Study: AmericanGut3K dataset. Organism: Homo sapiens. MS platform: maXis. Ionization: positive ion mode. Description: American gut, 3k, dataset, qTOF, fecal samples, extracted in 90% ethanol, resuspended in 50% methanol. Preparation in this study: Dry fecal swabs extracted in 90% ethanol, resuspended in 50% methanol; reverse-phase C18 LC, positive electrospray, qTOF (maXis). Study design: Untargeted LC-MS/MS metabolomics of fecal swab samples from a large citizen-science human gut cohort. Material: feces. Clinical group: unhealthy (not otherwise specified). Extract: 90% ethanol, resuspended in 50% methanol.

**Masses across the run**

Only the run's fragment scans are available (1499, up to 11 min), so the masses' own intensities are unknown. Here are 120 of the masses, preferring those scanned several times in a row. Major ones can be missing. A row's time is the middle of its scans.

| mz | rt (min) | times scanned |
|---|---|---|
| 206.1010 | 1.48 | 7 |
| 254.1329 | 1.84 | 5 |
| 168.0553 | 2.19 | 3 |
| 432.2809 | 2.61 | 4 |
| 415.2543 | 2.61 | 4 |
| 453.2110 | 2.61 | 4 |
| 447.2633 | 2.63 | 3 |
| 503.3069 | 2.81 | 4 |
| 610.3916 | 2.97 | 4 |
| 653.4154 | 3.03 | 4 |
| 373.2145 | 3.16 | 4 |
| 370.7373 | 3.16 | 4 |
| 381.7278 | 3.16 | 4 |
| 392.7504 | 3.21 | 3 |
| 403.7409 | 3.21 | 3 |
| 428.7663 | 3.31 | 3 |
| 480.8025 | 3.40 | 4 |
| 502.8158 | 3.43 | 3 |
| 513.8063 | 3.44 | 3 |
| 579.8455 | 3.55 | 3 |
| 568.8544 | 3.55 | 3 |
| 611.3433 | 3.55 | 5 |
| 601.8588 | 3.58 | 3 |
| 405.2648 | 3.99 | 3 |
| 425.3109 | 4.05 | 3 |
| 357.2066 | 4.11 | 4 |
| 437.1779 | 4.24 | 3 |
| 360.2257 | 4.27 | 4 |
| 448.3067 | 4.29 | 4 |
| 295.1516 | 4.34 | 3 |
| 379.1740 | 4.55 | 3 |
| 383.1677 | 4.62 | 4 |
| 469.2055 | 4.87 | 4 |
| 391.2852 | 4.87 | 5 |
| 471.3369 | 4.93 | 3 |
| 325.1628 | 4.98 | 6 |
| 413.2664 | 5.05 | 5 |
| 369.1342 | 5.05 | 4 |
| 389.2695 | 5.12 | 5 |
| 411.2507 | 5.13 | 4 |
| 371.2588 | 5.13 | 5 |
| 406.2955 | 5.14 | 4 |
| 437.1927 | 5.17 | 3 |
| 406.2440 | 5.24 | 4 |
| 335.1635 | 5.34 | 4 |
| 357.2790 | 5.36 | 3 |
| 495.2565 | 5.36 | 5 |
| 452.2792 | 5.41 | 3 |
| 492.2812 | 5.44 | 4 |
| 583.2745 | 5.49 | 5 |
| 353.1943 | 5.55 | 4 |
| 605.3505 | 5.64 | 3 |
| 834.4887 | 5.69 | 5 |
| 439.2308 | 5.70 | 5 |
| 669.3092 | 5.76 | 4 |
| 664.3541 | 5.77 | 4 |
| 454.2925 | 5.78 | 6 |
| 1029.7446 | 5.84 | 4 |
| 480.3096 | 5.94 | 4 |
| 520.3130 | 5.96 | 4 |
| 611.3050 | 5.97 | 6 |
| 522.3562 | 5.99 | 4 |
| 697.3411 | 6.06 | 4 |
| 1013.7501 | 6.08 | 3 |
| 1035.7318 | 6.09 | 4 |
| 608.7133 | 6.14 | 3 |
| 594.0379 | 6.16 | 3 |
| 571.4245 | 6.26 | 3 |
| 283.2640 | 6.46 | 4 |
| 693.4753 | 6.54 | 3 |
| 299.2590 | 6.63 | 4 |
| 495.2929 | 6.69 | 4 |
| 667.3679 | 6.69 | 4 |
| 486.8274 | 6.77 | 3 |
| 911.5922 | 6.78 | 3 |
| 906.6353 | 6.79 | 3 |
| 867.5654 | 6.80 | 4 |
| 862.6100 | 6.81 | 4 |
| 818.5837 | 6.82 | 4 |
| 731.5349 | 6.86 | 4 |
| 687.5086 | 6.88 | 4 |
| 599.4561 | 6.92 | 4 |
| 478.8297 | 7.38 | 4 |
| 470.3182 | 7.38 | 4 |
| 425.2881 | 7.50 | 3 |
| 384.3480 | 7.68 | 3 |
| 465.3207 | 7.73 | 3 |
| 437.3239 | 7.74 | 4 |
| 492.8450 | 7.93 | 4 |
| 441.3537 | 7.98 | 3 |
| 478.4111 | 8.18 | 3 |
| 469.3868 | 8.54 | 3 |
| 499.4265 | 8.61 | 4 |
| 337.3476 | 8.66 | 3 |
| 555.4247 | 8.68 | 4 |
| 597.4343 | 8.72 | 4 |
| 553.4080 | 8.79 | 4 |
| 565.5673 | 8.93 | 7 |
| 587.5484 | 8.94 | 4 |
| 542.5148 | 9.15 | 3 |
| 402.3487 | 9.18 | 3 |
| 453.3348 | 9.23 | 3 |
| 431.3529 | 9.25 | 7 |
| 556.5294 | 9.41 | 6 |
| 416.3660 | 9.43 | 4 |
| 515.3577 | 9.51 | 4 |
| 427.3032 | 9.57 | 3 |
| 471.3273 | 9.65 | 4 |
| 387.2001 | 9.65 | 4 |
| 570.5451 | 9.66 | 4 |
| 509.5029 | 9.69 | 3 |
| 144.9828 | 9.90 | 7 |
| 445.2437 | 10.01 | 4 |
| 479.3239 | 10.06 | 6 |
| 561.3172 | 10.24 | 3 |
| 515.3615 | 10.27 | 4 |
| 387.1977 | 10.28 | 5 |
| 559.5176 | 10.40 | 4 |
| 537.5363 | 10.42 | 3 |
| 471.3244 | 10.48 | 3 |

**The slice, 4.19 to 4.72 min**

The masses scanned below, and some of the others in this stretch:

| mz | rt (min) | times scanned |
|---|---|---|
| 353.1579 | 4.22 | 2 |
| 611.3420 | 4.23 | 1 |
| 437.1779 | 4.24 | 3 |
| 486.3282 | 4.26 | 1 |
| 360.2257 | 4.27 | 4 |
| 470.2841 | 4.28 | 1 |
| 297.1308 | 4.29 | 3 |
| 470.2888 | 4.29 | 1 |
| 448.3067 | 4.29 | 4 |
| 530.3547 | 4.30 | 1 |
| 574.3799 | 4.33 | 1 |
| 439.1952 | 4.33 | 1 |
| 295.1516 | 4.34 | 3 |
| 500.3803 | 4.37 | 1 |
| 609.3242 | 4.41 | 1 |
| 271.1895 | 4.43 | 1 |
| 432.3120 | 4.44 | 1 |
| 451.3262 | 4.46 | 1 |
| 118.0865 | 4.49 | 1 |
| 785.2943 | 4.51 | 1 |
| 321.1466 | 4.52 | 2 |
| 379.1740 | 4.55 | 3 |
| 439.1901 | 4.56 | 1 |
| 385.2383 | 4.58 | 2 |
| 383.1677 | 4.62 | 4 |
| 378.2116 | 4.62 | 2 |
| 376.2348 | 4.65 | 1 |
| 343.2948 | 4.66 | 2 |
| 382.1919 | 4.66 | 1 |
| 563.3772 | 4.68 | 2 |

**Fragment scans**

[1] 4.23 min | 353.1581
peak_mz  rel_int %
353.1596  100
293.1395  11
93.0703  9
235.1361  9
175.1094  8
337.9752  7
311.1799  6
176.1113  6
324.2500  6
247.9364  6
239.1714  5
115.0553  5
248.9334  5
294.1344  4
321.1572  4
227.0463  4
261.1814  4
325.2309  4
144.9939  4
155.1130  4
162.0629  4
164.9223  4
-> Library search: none. Formula: undetermined. Low-mass fragments fit 93.0703 C7H9+.

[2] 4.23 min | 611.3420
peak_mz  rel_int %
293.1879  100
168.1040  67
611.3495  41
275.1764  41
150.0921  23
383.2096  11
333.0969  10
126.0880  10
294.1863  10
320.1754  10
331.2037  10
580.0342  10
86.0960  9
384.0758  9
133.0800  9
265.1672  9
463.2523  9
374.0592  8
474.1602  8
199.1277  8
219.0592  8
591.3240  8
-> C33H47N4O7+; most likely C33H46N4O7 as [M+H]+. No structure assigned. A better scan would help confirm this. Estimated probability 0.77.
Peaks: 611.3495 C33H47N4O7+ precursor | 463.2523 C23H35N4O6+ (loss of C10H12O) | 383.2096 C23H29NO4+• | 331.2037 C24H27O+ | 320.1754 C20H22N3O+ | 294.1863 C20H24NO+ | 275.1764 C16H23N2O2+ | 86.0960 C5H12N+

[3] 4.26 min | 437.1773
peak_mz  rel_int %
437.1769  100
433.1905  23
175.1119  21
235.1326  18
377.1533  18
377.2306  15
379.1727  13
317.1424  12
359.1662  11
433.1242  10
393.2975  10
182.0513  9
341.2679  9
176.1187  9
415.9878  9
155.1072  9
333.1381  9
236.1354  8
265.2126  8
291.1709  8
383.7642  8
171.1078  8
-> Ion formula probably C20H30NaO9+. A better scan would help confirm this.

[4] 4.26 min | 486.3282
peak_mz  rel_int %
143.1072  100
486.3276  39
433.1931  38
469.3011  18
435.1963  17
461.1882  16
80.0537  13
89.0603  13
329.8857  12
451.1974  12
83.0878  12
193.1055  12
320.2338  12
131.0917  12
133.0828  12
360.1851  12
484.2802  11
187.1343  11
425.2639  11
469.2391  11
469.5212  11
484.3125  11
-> Ion formula probably C22H48NO10+. A better scan would help confirm this.

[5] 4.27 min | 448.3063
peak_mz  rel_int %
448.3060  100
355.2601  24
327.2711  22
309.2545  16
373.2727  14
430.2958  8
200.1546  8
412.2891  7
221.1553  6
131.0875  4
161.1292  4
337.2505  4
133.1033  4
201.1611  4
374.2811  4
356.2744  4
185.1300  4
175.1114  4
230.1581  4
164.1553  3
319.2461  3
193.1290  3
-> Composition C26H42NO5+; not identified further.

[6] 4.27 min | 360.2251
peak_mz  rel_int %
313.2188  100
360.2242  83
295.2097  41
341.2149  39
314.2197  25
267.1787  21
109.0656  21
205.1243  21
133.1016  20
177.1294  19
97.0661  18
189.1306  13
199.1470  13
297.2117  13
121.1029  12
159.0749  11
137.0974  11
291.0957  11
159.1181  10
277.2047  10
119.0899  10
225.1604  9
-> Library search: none. Formula: undetermined. Low-mass fragments fit 109.0656 C7H9O+.

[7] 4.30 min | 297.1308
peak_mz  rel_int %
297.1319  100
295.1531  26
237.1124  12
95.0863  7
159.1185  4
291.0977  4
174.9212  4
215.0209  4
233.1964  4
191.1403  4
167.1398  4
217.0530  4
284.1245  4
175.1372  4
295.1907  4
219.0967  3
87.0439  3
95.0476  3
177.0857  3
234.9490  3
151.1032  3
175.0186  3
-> Composition C13H22NaO6+; not identified further. A better scan would help confirm this.

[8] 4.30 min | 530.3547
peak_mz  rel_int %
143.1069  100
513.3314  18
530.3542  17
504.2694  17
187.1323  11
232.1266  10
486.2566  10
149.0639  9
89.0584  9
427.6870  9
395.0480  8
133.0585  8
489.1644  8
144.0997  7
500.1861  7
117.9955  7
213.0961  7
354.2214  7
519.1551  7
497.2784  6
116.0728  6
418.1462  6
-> [M+NH4]+ of C24H48O11; best candidate, uncertain: CCCCCC(=O)OCCOCCOCCOCCOCCOCCOCCOCCOCCO. A better scan would help confirm this. Estimated probability 0.63.
Possible structures for C24H48O11 [M+NH4]+ (probability): CCCCCC(=O)OCCOCCOCCOCCOCCOCCOCCOCCOCCO: 0.63 | other: 0.37
Peaks: 530.3542 C24H52NO11+ precursor | 213.0961 C7H17O7+ | 187.1323 C10H19O3+ | 143.1069 C8H15O2+

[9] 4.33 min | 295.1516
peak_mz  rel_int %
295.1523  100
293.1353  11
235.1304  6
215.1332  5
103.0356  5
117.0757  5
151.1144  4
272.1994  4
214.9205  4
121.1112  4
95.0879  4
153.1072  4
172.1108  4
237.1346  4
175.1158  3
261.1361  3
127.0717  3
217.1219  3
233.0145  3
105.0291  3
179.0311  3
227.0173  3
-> Ion formula probably C14H24NaO5+. A better scan would help confirm this.

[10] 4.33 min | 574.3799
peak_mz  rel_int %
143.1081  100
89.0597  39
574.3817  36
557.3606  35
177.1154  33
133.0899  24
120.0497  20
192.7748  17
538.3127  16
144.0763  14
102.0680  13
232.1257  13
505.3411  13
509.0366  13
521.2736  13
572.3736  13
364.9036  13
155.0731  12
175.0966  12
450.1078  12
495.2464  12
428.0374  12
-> Composition C26H56NO12+; not identified further. A better scan would help confirm this.

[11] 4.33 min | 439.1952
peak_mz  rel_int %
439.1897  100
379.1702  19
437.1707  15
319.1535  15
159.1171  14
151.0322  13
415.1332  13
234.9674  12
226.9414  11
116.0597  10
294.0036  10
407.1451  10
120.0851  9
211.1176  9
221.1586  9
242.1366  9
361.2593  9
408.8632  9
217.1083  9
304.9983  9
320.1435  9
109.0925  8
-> Ion formula probably C20H32NaO9+. A better scan would help confirm this.

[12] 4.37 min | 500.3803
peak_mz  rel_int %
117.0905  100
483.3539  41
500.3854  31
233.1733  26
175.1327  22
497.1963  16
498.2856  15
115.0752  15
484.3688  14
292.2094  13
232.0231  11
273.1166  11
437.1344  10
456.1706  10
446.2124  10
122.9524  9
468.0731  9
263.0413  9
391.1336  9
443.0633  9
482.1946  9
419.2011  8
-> [M+NH4]+ of C24H50O9; best candidate, uncertain: PPG (8), CC(O)COC(C)COC(C)COC(C)COC(C)COC(C)COC(C)COC(C)CO. Estimated probability 0.52. Class: Organooxygen compounds.
Possible structures for C24H50O9 [M+NH4]+ (probability): PPG (8), CC(O)COC(C)COC(C)COC(C)COC(C)COC(C)COC(C)COC(C)CO: 0.52 | other: 0.48
Peaks: 483.3539 C24H51O9+ (loss of NH3) | 273.1166 C9H21O9+ | 233.1733 C12H25O4+ | 175.1327 C9H19O3+ | 117.0905 C6H13O2+ | 115.0752 C6H11O2+

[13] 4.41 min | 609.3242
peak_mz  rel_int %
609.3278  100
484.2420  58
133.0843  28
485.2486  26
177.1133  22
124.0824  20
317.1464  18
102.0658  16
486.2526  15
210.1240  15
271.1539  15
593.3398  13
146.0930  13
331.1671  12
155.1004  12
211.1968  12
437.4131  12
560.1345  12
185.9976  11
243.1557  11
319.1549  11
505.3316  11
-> C33H45N4O7+; most likely C33H44N4O7 as [M+H]+. No structure assigned. A better scan would help confirm this. Estimated probability 0.73.
Peaks: 609.3278 C33H45N4O7+ precursor | 505.3316 C31H43N3O3+• | 486.2526 C30H34N2O4+• | 485.2486 C26H35N3O6+• | 484.2420 C26H34N3O6+ (loss of C7H11NO) | 210.1240 C10H16N3O2+ | 146.0930 C5H12N3O2+ | 102.0658 C3H8N3O+

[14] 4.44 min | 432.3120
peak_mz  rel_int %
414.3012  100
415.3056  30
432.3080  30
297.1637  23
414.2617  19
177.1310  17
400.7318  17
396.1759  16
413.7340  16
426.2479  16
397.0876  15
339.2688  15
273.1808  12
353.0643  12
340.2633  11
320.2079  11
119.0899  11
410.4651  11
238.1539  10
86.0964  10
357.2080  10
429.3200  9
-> Composition C26H42NO4+; not identified further.

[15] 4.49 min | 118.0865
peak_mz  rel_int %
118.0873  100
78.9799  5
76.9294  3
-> Ion formula probably C5H12NO2+.

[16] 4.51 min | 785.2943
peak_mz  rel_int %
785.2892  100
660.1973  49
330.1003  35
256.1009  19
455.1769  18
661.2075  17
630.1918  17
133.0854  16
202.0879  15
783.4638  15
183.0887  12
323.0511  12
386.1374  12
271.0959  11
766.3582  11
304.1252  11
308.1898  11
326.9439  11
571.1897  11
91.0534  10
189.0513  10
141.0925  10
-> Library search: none. Formula: undetermined. Low-mass fragments fit 91.0534 C7H7+.

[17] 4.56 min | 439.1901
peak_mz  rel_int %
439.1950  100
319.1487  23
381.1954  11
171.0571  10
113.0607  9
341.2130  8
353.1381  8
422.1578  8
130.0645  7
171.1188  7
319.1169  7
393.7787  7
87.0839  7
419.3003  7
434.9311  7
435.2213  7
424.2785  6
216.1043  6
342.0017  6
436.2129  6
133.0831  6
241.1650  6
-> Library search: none. Formula: undetermined. Precursor loses H3PO4 to 341.2130. Low-mass fragments fit 130.0645 C9H8N+.

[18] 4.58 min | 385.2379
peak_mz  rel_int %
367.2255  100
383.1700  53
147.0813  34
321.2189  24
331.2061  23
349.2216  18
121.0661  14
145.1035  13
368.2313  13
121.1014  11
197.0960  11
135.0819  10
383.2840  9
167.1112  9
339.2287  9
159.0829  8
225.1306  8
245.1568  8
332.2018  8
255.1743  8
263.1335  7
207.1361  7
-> Composition C24H33O4+; not identified further. A better scan would help confirm this. Estimated probability 0.97.
Peaks: 367.2255 C24H31O3+ (loss of H2O) | 331.2061 C24H27O+ (loss of 3 H2O) | 321.2189 C23H29O+ (loss of CH2O2 + H2O) | 255.1743 C18H23O+ (loss of C6H10O3) | 197.0960 C14H13O+ (loss of C10H20O3) | 121.1014 C9H13+

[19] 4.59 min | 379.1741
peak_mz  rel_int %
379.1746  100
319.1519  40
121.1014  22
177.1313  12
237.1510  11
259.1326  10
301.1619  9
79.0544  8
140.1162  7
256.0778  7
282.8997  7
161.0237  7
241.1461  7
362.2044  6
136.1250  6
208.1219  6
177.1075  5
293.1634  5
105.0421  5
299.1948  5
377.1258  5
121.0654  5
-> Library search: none. Formula: undetermined. Precursor loses C2H4O2 to 319.1519. Low-mass fragments fit 121.1014 C9H13+, 121.0654 C8H9O+, 79.0544 C6H7+.

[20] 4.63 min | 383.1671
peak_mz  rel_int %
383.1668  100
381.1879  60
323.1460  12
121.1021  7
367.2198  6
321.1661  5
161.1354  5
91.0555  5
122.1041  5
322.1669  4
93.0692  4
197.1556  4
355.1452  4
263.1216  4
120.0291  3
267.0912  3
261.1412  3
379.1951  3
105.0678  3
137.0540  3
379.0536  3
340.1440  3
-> Ion formula probably C17H28NaO8+. A better scan would help confirm this.

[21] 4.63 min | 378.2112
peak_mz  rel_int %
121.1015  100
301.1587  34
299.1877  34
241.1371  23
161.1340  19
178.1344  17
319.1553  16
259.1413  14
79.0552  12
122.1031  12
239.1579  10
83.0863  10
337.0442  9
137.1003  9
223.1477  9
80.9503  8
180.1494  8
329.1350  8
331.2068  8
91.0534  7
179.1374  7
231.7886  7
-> Ion formula probably C17H32NO8+. A better scan would help confirm this.

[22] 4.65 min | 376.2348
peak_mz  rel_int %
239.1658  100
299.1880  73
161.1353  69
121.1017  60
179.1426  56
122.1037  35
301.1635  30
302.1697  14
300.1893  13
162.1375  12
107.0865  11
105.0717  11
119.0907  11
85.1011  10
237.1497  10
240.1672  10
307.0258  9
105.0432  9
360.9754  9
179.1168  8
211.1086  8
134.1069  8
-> Composition C18H34NO7+; not identified further. A better scan would help confirm this.

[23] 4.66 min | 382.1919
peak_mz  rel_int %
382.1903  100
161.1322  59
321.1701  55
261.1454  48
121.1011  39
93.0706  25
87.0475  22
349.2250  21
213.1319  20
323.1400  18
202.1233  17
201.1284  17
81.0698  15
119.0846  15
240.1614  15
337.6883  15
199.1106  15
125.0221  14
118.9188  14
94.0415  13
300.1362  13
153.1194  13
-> Ion formula probably C22H25FN3O2+. A better scan would help confirm this. Estimated probability 0.77.
Possible structures for C22H24FN3O2 [M+H]+ (probability): Benperidol, O=C(CCCN1CCC(n2c(=O)[nH]c3ccccc32)CC1)c1ccc(F)cc1: 0.16 | other: 0.84
Peaks: 382.1903 C22H25FN3O2+ precursor | 321.1701 C21H23NO2+• | 300.1362 C21H18NO+ | 261.1454 C14H19N3O2+• | 201.1284 C11H18FO2+ (loss of C11H7N3) | 199.1106 C14H15O+ (loss of C8H10FN3O) | 125.0221 C4H3N3O2+• | 119.0846 C9H11+ | 81.0698 C6H9+

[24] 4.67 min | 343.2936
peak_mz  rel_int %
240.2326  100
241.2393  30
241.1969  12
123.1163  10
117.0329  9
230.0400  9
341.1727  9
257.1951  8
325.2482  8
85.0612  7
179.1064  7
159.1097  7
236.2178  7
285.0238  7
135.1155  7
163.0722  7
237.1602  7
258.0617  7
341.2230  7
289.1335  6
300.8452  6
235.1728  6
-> Ion formula probably C19H39N2O3+. Estimated probability 0.58.
Peaks: 240.2326 C15H30NO+ (loss of C4H9NO2) | 179.1064 C11H15O2+ | 135.1155 C10H15+ | 123.1163 C9H15+ | 117.0329 C8H5O+

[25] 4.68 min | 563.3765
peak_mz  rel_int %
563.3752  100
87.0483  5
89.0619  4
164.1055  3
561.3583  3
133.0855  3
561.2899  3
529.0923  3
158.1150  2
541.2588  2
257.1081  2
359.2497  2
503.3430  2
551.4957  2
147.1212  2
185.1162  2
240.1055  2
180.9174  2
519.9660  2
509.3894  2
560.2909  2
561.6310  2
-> Composition C27H56NaO10+; not identified further. This ion alone may not settle the call.

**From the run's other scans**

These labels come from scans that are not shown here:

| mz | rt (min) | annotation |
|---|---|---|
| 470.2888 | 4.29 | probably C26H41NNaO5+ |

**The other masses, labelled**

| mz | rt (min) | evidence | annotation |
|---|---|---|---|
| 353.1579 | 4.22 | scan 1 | unassigned |
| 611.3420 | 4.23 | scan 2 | probably C33H46N4O7 [M+H]+ |
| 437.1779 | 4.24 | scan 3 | tentatively C20H30NaO9+ |
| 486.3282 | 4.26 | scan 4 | tentatively C22H48NO10+ |
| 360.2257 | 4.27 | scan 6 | unassigned |
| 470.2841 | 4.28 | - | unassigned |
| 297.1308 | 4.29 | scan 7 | probably C13H22NaO6+ |
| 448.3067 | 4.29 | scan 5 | probably C26H42NO5+ |
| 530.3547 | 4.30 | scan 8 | tentatively CCCCCC(=O)OCCOCCOCCOCCOCCOCCOCCOCCOCCO, C24H48O11 [M+NH4]+, usually a lab contaminant |
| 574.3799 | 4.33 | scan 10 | probably C26H56NO12+ |
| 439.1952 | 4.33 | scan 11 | tentatively C20H32NaO9+ |
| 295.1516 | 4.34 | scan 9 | tentatively C14H24NaO5+ |
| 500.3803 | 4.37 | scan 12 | tentatively PPG (8), C24H50O9 [M+NH4]+, usually a lab contaminant |
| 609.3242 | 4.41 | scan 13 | probably C33H44N4O7 [M+H]+ |
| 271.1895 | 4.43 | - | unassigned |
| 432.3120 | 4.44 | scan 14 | probably C26H42NO4+ |
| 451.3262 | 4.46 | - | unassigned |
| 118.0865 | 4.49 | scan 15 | tentatively C5H12NO2+ |
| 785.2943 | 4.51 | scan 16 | unassigned |
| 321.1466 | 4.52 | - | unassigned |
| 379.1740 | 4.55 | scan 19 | unassigned |
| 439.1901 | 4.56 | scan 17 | unassigned |
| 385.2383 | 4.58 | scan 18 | probably C24H33O4+ |
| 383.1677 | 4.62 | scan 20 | tentatively C17H28NaO8+ |
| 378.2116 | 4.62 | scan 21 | tentatively C17H32NO8+ |
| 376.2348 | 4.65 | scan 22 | probably C18H34NO7+ |
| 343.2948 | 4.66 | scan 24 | tentatively C19H39N2O3+ |
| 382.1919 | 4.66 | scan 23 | tentatively C22H25FN3O2+ |
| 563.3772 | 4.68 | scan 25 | probably C27H56NaO10+ |